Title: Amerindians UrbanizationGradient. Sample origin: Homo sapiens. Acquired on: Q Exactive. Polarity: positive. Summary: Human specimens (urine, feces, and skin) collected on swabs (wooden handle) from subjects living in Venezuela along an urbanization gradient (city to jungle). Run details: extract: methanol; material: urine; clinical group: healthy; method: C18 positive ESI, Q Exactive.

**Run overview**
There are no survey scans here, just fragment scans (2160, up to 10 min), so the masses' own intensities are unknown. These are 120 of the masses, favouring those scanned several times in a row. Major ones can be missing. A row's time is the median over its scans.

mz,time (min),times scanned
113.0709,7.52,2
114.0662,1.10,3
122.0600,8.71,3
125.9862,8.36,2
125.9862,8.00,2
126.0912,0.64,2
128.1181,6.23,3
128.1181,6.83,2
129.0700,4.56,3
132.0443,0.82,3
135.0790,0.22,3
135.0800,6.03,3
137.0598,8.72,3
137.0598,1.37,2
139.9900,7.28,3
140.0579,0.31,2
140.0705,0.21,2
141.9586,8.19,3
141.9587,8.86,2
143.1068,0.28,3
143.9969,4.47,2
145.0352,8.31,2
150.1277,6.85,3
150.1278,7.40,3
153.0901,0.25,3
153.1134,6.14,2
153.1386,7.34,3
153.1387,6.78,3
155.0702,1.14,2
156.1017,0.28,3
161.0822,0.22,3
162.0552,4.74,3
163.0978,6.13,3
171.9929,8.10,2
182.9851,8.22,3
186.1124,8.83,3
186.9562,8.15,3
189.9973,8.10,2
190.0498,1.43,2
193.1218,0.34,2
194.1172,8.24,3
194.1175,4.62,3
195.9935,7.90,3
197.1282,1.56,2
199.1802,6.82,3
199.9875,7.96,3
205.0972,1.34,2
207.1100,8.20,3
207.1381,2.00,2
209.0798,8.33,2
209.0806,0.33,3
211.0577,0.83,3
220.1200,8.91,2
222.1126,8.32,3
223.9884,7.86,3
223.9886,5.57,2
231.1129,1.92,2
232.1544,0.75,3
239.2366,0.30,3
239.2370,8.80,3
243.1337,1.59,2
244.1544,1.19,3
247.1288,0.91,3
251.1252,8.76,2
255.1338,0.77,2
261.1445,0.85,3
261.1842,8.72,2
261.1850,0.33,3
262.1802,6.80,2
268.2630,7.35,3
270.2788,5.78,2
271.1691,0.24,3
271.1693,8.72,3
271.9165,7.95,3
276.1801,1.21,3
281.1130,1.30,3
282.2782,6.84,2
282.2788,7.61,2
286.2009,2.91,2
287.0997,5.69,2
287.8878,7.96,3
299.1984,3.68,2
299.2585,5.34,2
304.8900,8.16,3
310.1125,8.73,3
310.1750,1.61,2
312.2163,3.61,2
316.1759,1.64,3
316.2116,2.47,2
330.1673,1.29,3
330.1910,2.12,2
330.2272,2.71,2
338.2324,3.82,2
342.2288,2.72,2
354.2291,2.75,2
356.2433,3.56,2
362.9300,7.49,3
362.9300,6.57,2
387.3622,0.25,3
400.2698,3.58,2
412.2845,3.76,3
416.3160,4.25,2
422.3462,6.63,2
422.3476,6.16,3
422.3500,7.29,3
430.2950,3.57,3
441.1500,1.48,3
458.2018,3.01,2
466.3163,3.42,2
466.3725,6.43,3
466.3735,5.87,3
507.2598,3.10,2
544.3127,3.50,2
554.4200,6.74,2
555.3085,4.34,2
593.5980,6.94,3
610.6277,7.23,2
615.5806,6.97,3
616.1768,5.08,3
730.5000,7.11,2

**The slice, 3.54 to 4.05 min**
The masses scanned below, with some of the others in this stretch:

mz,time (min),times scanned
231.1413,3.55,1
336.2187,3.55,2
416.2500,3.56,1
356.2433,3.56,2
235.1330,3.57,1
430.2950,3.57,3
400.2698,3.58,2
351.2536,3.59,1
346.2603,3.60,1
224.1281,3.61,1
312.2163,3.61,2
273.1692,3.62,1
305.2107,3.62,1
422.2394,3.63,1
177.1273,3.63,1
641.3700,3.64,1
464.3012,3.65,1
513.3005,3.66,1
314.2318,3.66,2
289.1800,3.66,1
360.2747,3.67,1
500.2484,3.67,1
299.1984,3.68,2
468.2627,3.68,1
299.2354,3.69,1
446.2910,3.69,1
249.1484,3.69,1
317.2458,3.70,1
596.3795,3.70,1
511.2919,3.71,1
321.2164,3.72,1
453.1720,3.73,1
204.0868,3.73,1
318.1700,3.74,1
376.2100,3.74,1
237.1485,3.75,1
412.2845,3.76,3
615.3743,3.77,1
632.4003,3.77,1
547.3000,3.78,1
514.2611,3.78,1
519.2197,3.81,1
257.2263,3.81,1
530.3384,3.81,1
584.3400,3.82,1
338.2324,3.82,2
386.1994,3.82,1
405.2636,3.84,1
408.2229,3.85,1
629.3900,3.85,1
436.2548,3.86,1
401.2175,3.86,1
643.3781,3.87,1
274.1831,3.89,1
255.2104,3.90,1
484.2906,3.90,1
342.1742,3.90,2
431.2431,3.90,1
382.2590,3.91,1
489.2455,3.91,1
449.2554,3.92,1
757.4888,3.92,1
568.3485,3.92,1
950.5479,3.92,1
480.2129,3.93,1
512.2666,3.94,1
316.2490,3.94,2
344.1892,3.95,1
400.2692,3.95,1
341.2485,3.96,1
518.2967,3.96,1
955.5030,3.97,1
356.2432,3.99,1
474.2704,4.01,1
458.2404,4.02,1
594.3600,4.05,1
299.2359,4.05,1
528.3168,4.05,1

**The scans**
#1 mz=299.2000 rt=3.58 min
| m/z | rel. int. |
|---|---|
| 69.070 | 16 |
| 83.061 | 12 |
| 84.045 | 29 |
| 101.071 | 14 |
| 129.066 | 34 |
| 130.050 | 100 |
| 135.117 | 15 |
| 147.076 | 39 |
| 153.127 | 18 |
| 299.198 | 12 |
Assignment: Fragments with one fitting formula: 153.127 C10H17O+, 135.117 C10H15+, 84.045 C4H6NO+, 83.061 C4H7N2+, 69.070 C5H9+. Formula: undetermined. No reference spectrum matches.

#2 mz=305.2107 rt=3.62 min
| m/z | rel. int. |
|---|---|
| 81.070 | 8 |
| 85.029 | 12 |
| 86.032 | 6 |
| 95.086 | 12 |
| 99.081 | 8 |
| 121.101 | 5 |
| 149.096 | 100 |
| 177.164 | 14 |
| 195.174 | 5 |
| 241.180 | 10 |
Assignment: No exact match. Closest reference: 5'-Carboxy-alpha-chromanol, Cc1c(C)c2c(c(C)c1O)CCC(C)(CCCC(C)C(=O)O)O2 ([M+H]+ 321.2060), shifted by -15.9949 (-O). So [M+H]+ of C19H28O3. The scaffold is a hypothesis.

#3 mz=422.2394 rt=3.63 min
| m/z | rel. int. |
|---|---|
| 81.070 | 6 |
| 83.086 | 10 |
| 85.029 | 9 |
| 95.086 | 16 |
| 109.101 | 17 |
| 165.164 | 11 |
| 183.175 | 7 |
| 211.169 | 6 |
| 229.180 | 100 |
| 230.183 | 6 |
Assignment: Fragments with one fitting formula: 165.164 C12H21+, 109.101 C8H13+, 95.086 C7H11+, 85.029 C4H5O2+, 83.086 C6H11+. Formula candidates: C19H36NO9+, score 0.53; C20H40NO4S2+, score 0.21. The first would be C19H32O9 as [M+NH4]+. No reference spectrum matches.

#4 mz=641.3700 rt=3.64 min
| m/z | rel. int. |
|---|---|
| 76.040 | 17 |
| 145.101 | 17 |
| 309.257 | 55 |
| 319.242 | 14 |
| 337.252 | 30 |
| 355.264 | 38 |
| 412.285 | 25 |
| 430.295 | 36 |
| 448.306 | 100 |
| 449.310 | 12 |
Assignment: Fragments with one fitting formula: 145.101 C11H13+, 76.040 C2H6NO2+. Formula: undetermined. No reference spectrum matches.

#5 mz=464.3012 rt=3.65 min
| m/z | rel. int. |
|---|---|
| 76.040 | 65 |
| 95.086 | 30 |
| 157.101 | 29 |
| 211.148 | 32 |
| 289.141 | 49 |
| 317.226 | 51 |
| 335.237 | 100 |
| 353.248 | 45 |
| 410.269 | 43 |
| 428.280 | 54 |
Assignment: Neutral losses: 2 H2O to 428.280, 3 H2O to 410.269. Tentatively 7-oxo-glycodeoxycholate, CC(CCC(=O)NCC(=O)O)C1CCC2C3C(=O)CC4CC(O)CCC4(C)C3CC(O)C12C or a related isomer (C26H41NO6, [M+H]+). (p = 0.51). Class: Steroids and steroid derivatives.
Ranked candidates for C26H41NO6 [M+H]+: 7-oxo-glycodeoxycholate, CC(CCC(=O)NCC(=O)O)C1CCC2C3C(=O)CC4CC(O)CCC4(C)C3CC(O)C12C, p=16%; none of these, p=84%

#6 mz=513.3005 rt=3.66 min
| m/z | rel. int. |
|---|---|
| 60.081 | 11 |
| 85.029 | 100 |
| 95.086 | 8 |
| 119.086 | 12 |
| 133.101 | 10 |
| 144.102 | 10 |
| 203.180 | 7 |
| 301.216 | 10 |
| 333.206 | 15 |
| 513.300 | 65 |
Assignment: Fragments with one fitting formula: 144.102 C7H14NO2+, 133.101 C10H13+, 119.086 C9H11+, 85.029 C4H5O2+, 60.081 C3H10N+. Formula candidates: C22H45N2O11+, score 0.27. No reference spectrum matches.

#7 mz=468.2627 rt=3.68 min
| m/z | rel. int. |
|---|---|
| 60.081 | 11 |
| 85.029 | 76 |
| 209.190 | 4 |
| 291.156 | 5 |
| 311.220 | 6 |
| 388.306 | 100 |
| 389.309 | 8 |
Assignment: Neutral losses: SO3 to 388.306. Fragments with one fitting formula: 85.029 C4H5O2+, 60.081 C3H10N+. Formula candidates: C21H42NO8S+, score 0.18; C21H44NO6P2+, score 0.14. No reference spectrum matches.

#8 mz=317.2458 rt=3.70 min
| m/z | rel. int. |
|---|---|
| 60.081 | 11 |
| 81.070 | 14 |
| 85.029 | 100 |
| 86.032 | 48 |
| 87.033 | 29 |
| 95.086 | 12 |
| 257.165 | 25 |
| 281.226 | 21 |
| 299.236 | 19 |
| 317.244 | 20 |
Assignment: Neutral losses: H2O to 299.236, 2 H2O to 281.226. Ion formula probably C21H33O2+. A better scan would help confirm this. (p = 0.51).
Ranked candidates for C21H32O2 [M+H]+: pregnenolone, CC(=O)C1CCC2C3CC=C4CC(O)CCC4(C)C3CCC12C, p=23%; none of these, p=77%

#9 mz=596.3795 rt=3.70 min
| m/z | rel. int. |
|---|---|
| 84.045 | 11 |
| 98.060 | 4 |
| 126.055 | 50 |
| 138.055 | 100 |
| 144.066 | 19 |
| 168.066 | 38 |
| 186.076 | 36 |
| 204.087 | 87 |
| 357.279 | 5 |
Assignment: Assigned ions: 204.087 C8H14NO5+, 138.055 C7H8NO2+. Tentatively CC(=O)NC1C(OC2CC3C4CCC(C(C)CCC(=O)O)C4(C)CCC3C3(C)CCC(O)CC23)OC(CO)C(O)C1O or a related isomer (C32H53NO9, [M+H]+). (p = 0.52). Class: Steroids and steroid derivatives.
Ranked candidates for C32H53NO9 [M+H]+: CC(=O)NC1C(OC2CC3C4CCC(C(C)CCC(=O)O)C4(C)CCC3C3(C)CCC(O)CC23)OC(CO)C(O)C1O, p=11%; CC(=O)NC1C(OC2CCC3(C)C(C2)CC(O)C2C3CCC3(C)C(C(C)CCC(=O)O)CCC23)OC(CO)C(O)C1O, p=8%; CC(=O)NC1C(OC2CC3CC(O)CCC3(C)C3CCC4(C)C(C(C)CCC(=O)O)CCC4C23)OC(CO)C(O)C1O, p=5%; CC(=O)NC1C(OC2CCC3(C)C(CCC4C3CC(O)C3(C)C(C(C)CCC(=O)O)CCC43)C2)OC(CO)C(O)C1O, p=5%; CC(=O)NC1C(OC2CCC3(C)C(C2)C(O)CC2C4CCC(C(C)CCC(=O)O)C4(C)CCC23)OC(CO)C(O)C1O, p=4%; none of these, p=67%

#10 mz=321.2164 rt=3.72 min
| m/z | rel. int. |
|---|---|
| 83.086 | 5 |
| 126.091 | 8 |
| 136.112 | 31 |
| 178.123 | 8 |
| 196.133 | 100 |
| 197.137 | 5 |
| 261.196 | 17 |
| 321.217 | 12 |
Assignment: Neutral losses: C2H4O2 to 261.196. Ion formula probably C18H29N2O3+. (p = 0.81)

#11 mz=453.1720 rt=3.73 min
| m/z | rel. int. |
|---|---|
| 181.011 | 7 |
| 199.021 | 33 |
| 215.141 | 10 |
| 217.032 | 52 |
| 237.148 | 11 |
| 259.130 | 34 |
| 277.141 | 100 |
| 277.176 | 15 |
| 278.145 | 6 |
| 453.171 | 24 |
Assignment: Neutral losses: C6H8O6 to 277.141. Ion C20H30NaO10+, likely [M+Na]+ of C20H30O10; structure open. A better scan would help confirm this. (p = 0.84)

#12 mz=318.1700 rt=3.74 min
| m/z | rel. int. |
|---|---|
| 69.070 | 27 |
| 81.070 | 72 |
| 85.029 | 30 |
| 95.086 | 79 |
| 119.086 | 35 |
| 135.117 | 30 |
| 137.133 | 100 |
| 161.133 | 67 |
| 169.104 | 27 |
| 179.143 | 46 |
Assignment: Formula candidates: C18H24NO4+, score 0.67. If C18H24NO4+: peaks explained: 137.133 C10H17+, 95.086 C7H11+. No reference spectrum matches.

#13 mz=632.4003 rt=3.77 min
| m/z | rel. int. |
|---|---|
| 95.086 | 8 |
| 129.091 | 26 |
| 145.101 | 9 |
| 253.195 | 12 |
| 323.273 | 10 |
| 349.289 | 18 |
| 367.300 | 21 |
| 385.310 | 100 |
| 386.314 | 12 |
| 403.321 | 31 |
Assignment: Ion C32H58NO11+, likely [M+NH4]+ of C32H54O11; structure open.

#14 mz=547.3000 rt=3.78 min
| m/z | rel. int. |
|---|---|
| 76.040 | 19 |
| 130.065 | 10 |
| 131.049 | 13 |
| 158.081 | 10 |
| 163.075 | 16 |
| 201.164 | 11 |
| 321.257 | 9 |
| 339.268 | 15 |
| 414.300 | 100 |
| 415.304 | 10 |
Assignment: Fragments with one fitting formula: 158.081 C7H12NO3+, 130.065 C9H8N+, 76.040 C2H6NO2+. Formula candidates: C29H43N2O8+, score 0.18. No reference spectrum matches.

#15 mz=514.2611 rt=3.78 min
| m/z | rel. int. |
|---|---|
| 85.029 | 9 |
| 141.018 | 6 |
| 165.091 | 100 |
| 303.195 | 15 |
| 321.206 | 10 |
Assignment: Ion formula probably C23H41NNaO10+. This ion alone may not settle the call. (p = 0.78)

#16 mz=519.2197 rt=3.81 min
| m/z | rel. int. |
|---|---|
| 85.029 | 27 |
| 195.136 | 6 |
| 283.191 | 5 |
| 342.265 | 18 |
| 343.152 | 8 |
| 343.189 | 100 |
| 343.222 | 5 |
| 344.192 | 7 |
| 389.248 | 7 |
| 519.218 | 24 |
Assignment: Fragment formulas: 343.189 C19H28NaO4+, 85.029 C4H5O2+. Ion C25H36NaO10+, likely [M+Na]+ of C25H36O10; structure open. (p = 0.98).
Ranked candidates for C25H36O10 [M+Na]+: alpha-CMBHC glucuronide, Cc1c(C)c2c(c(C)c1OC1OC(C(=O)O)C(O)C(O)C1O)CCC(C)(CCCC(C)C(=O)O)O2, p=10%; none of these, p=90%

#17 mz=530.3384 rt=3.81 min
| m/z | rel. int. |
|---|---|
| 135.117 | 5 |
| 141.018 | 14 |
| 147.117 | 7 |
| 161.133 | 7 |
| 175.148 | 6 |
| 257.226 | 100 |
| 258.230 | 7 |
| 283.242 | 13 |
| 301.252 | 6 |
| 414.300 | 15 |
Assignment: Fragments with one fitting formula: 161.133 C12H17+, 147.117 C11H15+, 135.117 C10H15+. Formula: undetermined. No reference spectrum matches.

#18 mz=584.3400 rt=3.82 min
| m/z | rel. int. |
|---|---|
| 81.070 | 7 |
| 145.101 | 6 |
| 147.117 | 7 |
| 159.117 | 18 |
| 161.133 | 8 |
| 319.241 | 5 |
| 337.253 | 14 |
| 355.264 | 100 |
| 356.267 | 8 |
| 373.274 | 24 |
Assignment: Ion C30H50NO10+, likely [M+NH4]+ of C30H46O10; structure open. (p = 0.94) Class: Steroids and steroid derivatives.

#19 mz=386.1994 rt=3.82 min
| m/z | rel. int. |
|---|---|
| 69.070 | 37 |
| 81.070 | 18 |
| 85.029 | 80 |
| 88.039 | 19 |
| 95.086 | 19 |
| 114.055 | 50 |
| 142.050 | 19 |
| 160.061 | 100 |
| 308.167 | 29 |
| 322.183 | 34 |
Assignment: Neutral losses: CH2O2 + H2O to 322.183. Ion formula probably C19H32NO5S+. (p = 0.81)

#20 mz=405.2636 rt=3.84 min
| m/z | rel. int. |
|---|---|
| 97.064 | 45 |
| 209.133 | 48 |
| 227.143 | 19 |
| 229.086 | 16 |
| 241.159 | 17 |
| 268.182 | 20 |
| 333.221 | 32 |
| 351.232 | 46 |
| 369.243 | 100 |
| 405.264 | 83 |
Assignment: Neutral losses: 2 H2O to 369.243, 3 H2O to 351.232. Fragment formulas: 369.243 C24H33O3+, 351.232 C24H31O2+, 333.221 C24H29O+, 241.159 C17H21O+, 227.143 C16H19O+, 209.133 C16H17+. Tentatively 7alpha,12alpha-dihydroxy-3-oxochol-4-en-24-oate, CC(CCC(=O)O)C1CCC2C3C(O)CC4=CC(=O)CCC4(C)C3CC(O)C12C or a related isomer (C24H36O5, [M+H]+). (p = 0.51). Class: Steroids and steroid derivatives.
Ranked candidates for C24H36O5 [M+H]+: 7alpha,12alpha-dihydroxy-3-oxochol-4-en-24-oate, CC(CCC(=O)O)C1CCC2C3C(O)CC4=CC(=O)CCC4(C)C3CC(O)C12C, p=36%; 3alpha,12alpha-Dihydroxy-6-oxo-5beta-chol-7-en-24-oic Acid, CC(CCC(=O)O)C1CCC2C3=CC(=O)C4CC(O)CCC4(C)C3CC(O)C21C, p=12%; none of these, p=52%

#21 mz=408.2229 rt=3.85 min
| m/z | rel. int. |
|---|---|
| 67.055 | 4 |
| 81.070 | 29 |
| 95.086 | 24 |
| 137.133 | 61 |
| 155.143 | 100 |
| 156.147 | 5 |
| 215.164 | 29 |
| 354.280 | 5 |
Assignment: Assigned product ions: 215.164 C12H23O3+, 155.143 C10H19O+, 137.133 C10H17+. Ion C18H34NO9+, likely [M+NH4]+ of C18H30O9; structure open. (p = 0.82)

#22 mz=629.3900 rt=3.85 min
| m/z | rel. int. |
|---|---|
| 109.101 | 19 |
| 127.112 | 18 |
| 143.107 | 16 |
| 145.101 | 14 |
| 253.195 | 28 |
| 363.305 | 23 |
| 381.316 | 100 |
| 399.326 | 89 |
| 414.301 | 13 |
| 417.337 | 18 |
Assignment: Assigned ions: 399.326 C27H43O2+, 253.195 C19H25+, 127.112 C8H15O+, 109.101 C8H13+. Ion C33H57O11+, likely [M+H]+ of C33H56O11; structure open. (p = 0.93) Class: Steroids and steroid derivatives.

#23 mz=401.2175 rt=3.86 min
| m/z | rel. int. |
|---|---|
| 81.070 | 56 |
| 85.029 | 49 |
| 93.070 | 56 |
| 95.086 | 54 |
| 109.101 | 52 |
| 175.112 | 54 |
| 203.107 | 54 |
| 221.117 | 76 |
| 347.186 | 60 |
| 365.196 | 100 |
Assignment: Neutral losses: 2 H2O to 365.196, 3 H2O to 347.186. Ion C20H33O8+, likely [M+H]+ of C20H32O8; structure open. (p = 0.79).
Ranked candidates for C20H32O8 [M+H]+: CCCCCC(O)C=CC1OOC(C=CC(O)CCCC(=O)O)C2CC1OO2, p=18%; Ryanodol, CC1CCC2(O)C3(C)CC4(O)OC2(C1O)C1(O)C3(O)C(O)C(O)(C(C)C)C41C, p=12%; CCCCCC(O)C=CC1OC(O)(C(=O)C=CC(O)CCCC(=O)O)CC1O, p=4%; none of these, p=66%

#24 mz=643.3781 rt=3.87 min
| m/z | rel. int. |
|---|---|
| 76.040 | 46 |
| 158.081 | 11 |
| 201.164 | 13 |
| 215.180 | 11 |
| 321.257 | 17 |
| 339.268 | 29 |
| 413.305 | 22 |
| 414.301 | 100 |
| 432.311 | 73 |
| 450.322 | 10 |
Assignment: Fragments: 432.311 C26H42NO4+, 414.301 C26H40NO3+, 413.305 C27H41O3+, 339.268 C24H35O+, 321.257 C24H33+, 76.040 C2H6NO2+. Ion C32H55N2O11+, likely [M+NH4]+ of C32H51NO11; structure open. (p = 0.93) Class: Steroids and steroid derivatives.

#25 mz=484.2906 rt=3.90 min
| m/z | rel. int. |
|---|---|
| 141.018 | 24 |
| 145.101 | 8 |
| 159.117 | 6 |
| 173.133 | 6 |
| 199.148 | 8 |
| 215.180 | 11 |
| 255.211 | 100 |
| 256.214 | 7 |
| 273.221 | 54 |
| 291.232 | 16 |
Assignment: [M+NH4]+ of C25H38O8; probably Androsterone glucuronide, CC12CCC3C(CCC4CC(OC5OC(C(=O)O)C(O)C(O)C5O)CCC43C)C1CCC2=O or a near isomer. (p = 0.75) Class: Steroids and steroid derivatives.

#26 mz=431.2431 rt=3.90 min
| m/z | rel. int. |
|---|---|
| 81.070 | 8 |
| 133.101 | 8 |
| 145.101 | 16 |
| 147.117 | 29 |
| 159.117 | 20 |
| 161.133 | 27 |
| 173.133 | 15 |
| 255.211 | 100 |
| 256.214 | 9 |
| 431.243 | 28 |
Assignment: Appears at about the same time as scan 25, and together they fit one molecule, C25H38O8, as [M+NH4]+ there and [M+H-2H2O]+ here. Neutral losses: C6H8O6 to 255.211. [M+H-2H2O]+ of C25H38O8; probably Androsterone glucuronide, CC12CCC3C(CCC4CC(OC5OC(C(=O)O)C(O)C(O)C5O)CCC43C)C1CCC2=O or a near isomer. (p = 0.82) Class: Steroids and steroid derivatives.

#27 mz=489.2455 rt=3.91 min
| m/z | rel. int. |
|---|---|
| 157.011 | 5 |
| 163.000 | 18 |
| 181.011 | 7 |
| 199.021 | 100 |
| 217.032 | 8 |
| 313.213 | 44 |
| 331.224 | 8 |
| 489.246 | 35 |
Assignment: Comes out with scan 25, and together they fit one molecule, C25H38O8, as [M+NH4]+ there and [M+Na]+ here. That would make the ion C25H38NaO8+.

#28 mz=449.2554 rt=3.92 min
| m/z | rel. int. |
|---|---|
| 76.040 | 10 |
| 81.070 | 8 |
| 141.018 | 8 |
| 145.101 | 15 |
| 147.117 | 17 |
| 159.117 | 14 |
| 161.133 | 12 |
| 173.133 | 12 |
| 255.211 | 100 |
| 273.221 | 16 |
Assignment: Assigned ions: 273.221 C19H29O+, 255.211 C19H27+, 147.117 C11H15+. Tentatively Androsterone glucuronide, CC12CCC3C(CCC4CC(OC5OC(C(=O)O)C(O)C(O)C5O)CCC43C)C1CCC2=O or a related isomer (C25H38O8, [M+H-H2O]+). (p = 0.58) Class: Steroids and steroid derivatives.

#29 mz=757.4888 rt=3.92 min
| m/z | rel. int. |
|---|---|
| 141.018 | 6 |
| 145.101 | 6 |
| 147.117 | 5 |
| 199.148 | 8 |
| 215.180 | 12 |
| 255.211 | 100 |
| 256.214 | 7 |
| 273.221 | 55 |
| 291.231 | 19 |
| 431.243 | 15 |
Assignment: Fragments with one fitting formula: 145.101 C11H13+. Formula candidates: C44H69O10+, score 0.66. The first would be C44H68O10 as [M+H]+. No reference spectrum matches.

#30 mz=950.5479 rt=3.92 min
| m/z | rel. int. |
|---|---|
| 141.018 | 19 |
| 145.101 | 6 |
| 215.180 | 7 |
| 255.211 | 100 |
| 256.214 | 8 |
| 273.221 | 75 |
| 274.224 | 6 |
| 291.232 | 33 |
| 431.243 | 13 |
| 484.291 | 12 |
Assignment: Comes out with scan 25, and the two masses fit one molecule, C25H38O8, as [M+NH4]+ there and [2M+NH4]+ here. Tentatively Androsterone glucuronide, CC12CCC3C(CCC4CC(OC5OC(C(=O)O)C(O)C(O)C5O)CCC43C)C1CCC2=O or a related isomer (C25H38O8, [2M+NH4]+). (p = 0.69) Class: Steroids and steroid derivatives. This ion alone may not settle the call.

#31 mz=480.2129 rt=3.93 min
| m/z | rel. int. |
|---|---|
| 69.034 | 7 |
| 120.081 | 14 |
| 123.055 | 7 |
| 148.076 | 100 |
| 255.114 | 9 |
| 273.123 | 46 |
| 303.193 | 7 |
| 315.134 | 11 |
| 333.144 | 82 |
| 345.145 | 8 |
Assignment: Assigned product ions: 333.144 C17H21N2O5+, 148.076 C9H10NO+. Ion formula probably C26H30N3O6+. (p = 0.64)

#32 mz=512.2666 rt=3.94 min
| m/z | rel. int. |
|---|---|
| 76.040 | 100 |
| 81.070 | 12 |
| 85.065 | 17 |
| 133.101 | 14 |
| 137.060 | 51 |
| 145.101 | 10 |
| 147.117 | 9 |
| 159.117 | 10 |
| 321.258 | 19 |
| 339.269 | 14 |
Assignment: Ion C26H42NO7S+, likely [M+H]+ of C26H41NO7S; structure open. (p = 0.71). Class: Steroids and steroid derivatives.
Ranked candidates: CC(CCC(=O)NCC(=O)O)C1CCC2C3CC=C4CC(OS(=O)(=O)O)CCC4(C)C3CCC12C as [M+H]+, p=27%; CC(CCC(=O)NCC(=O)O)C1CCC2C3C(O)CC4CC(OS(=O)(=O)O)CCC4(C)C3CCC12C as [M+H-H2O]+, p=5%; none of these, p=68%

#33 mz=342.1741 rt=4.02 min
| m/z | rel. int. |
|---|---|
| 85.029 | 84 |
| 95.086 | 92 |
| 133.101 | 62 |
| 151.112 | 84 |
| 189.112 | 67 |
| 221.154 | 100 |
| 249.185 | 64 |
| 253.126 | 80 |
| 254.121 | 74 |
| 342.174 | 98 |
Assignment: Ion formula probably C17H28NO4S+. (p = 0.55)

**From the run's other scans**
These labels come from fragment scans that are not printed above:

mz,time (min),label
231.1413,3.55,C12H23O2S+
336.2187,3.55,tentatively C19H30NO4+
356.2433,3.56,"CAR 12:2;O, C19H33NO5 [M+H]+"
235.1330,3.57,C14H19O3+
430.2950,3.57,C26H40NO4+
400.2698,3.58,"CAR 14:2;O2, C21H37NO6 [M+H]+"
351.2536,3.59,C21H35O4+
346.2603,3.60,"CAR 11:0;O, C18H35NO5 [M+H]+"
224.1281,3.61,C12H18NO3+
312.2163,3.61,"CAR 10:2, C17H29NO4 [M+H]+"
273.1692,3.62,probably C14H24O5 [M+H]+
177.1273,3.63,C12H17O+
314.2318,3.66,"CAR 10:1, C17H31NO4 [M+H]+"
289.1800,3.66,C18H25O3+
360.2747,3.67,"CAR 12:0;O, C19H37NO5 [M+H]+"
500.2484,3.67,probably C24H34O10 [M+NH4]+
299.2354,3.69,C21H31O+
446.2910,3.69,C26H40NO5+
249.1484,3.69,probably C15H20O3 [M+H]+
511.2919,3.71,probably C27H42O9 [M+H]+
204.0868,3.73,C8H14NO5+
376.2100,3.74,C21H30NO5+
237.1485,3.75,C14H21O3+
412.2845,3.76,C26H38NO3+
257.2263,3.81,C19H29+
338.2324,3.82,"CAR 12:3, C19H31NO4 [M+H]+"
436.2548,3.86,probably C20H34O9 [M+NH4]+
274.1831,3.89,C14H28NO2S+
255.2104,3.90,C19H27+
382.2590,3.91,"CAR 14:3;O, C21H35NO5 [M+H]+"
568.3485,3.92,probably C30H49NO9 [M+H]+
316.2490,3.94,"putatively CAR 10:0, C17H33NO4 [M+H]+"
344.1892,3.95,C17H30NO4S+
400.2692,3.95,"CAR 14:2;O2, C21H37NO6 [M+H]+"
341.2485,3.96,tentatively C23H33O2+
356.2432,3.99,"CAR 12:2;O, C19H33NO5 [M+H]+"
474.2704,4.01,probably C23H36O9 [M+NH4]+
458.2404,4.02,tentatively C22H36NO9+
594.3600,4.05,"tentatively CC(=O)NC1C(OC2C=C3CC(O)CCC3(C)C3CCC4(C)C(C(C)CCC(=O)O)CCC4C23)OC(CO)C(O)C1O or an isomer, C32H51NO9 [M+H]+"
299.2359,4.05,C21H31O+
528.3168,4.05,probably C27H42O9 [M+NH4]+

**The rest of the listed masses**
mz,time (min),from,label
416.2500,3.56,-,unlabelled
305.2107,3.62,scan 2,probably C19H28O3 [M+H]+
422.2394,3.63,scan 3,unlabelled
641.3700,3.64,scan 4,unlabelled
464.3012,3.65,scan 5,"tentatively 7-oxo-glycodeoxycholate or an isomer, C26H41NO6 [M+H]+"
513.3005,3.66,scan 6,unlabelled
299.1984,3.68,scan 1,unlabelled
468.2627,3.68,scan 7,unlabelled
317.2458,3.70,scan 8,tentatively C21H33O2+
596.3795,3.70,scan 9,"tentatively CC(=O)NC1C(OC2CC3C4CCC(C(C)CCC(=O)O)C4(C)CCC3C3(C)CCC(O)CC23)OC(CO)C(O)C1O or an isomer, C32H53NO9 [M+H]+"
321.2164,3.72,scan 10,tentatively C18H29N2O3+
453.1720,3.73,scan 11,probably C20H30O10 [M+Na]+
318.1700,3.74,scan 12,unlabelled
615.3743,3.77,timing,probably [M+H]+ of the molecule that gives 632.4003 (C32H54O11)
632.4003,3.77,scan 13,probably C32H54O11 [M+NH4]+
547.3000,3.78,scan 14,unlabelled
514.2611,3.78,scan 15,tentatively C23H41NNaO10+
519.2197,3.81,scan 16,probably C25H36O10 [M+Na]+
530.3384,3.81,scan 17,unlabelled
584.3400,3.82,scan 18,probably C30H46O10 [M+NH4]+
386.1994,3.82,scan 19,tentatively C19H32NO5S+
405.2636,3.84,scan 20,"tentatively 7alpha,12alpha-dihydroxy-3-oxochol-4-en-24-oate or an isomer, C24H36O5 [M+H]+"
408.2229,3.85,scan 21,probably C18H30O9 [M+NH4]+
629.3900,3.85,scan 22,probably C33H56O11 [M+H]+
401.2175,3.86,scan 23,probably C20H32O8 [M+H]+
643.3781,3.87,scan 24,probably C32H51NO11 [M+NH4]+
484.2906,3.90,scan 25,"likely Androsterone glucuronide or an isomer, C25H38O8 [M+NH4]+"
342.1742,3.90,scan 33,tentatively C17H28NO4S+
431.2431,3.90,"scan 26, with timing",probably [M+H-2H2O]+ of the molecule that gives 484.2906 (likely Androsterone glucuronide or an isomer)
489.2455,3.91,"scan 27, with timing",probably [M+Na]+ of the molecule that gives 484.2906 (likely Androsterone glucuronide or an isomer)
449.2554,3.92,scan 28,"tentatively Androsterone glucuronide or an isomer, C25H38O8 [M+H-H2O]+"
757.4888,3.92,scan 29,unlabelled
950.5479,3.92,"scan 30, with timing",probably [2M+NH4]+ of the molecule that gives 484.2906 (likely Androsterone glucuronide or an isomer)
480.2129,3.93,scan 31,tentatively C26H30N3O6+
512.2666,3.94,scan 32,probably C26H41NO7S [M+H]+
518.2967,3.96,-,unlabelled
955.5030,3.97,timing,probably [2M+Na]+ of the molecule that gives 484.2906 (likely Androsterone glucuronide or an isomer)

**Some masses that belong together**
- At 3.77 min, 2 masses probably come from one molecule, C32H54O11: 632.4003 [M+NH4]+ and 615.3743 [M+H]+.
- At 3.90 min, 5 masses probably come from one molecule, likely Androsterone glucuronide or an isomer (C25H38O8): 484.2906 [M+NH4]+, 489.2455 [M+Na]+, 431.2431 [M+H-2H2O]+, 955.5030 [2M+Na]+ and 950.5479 [2M+NH4]+.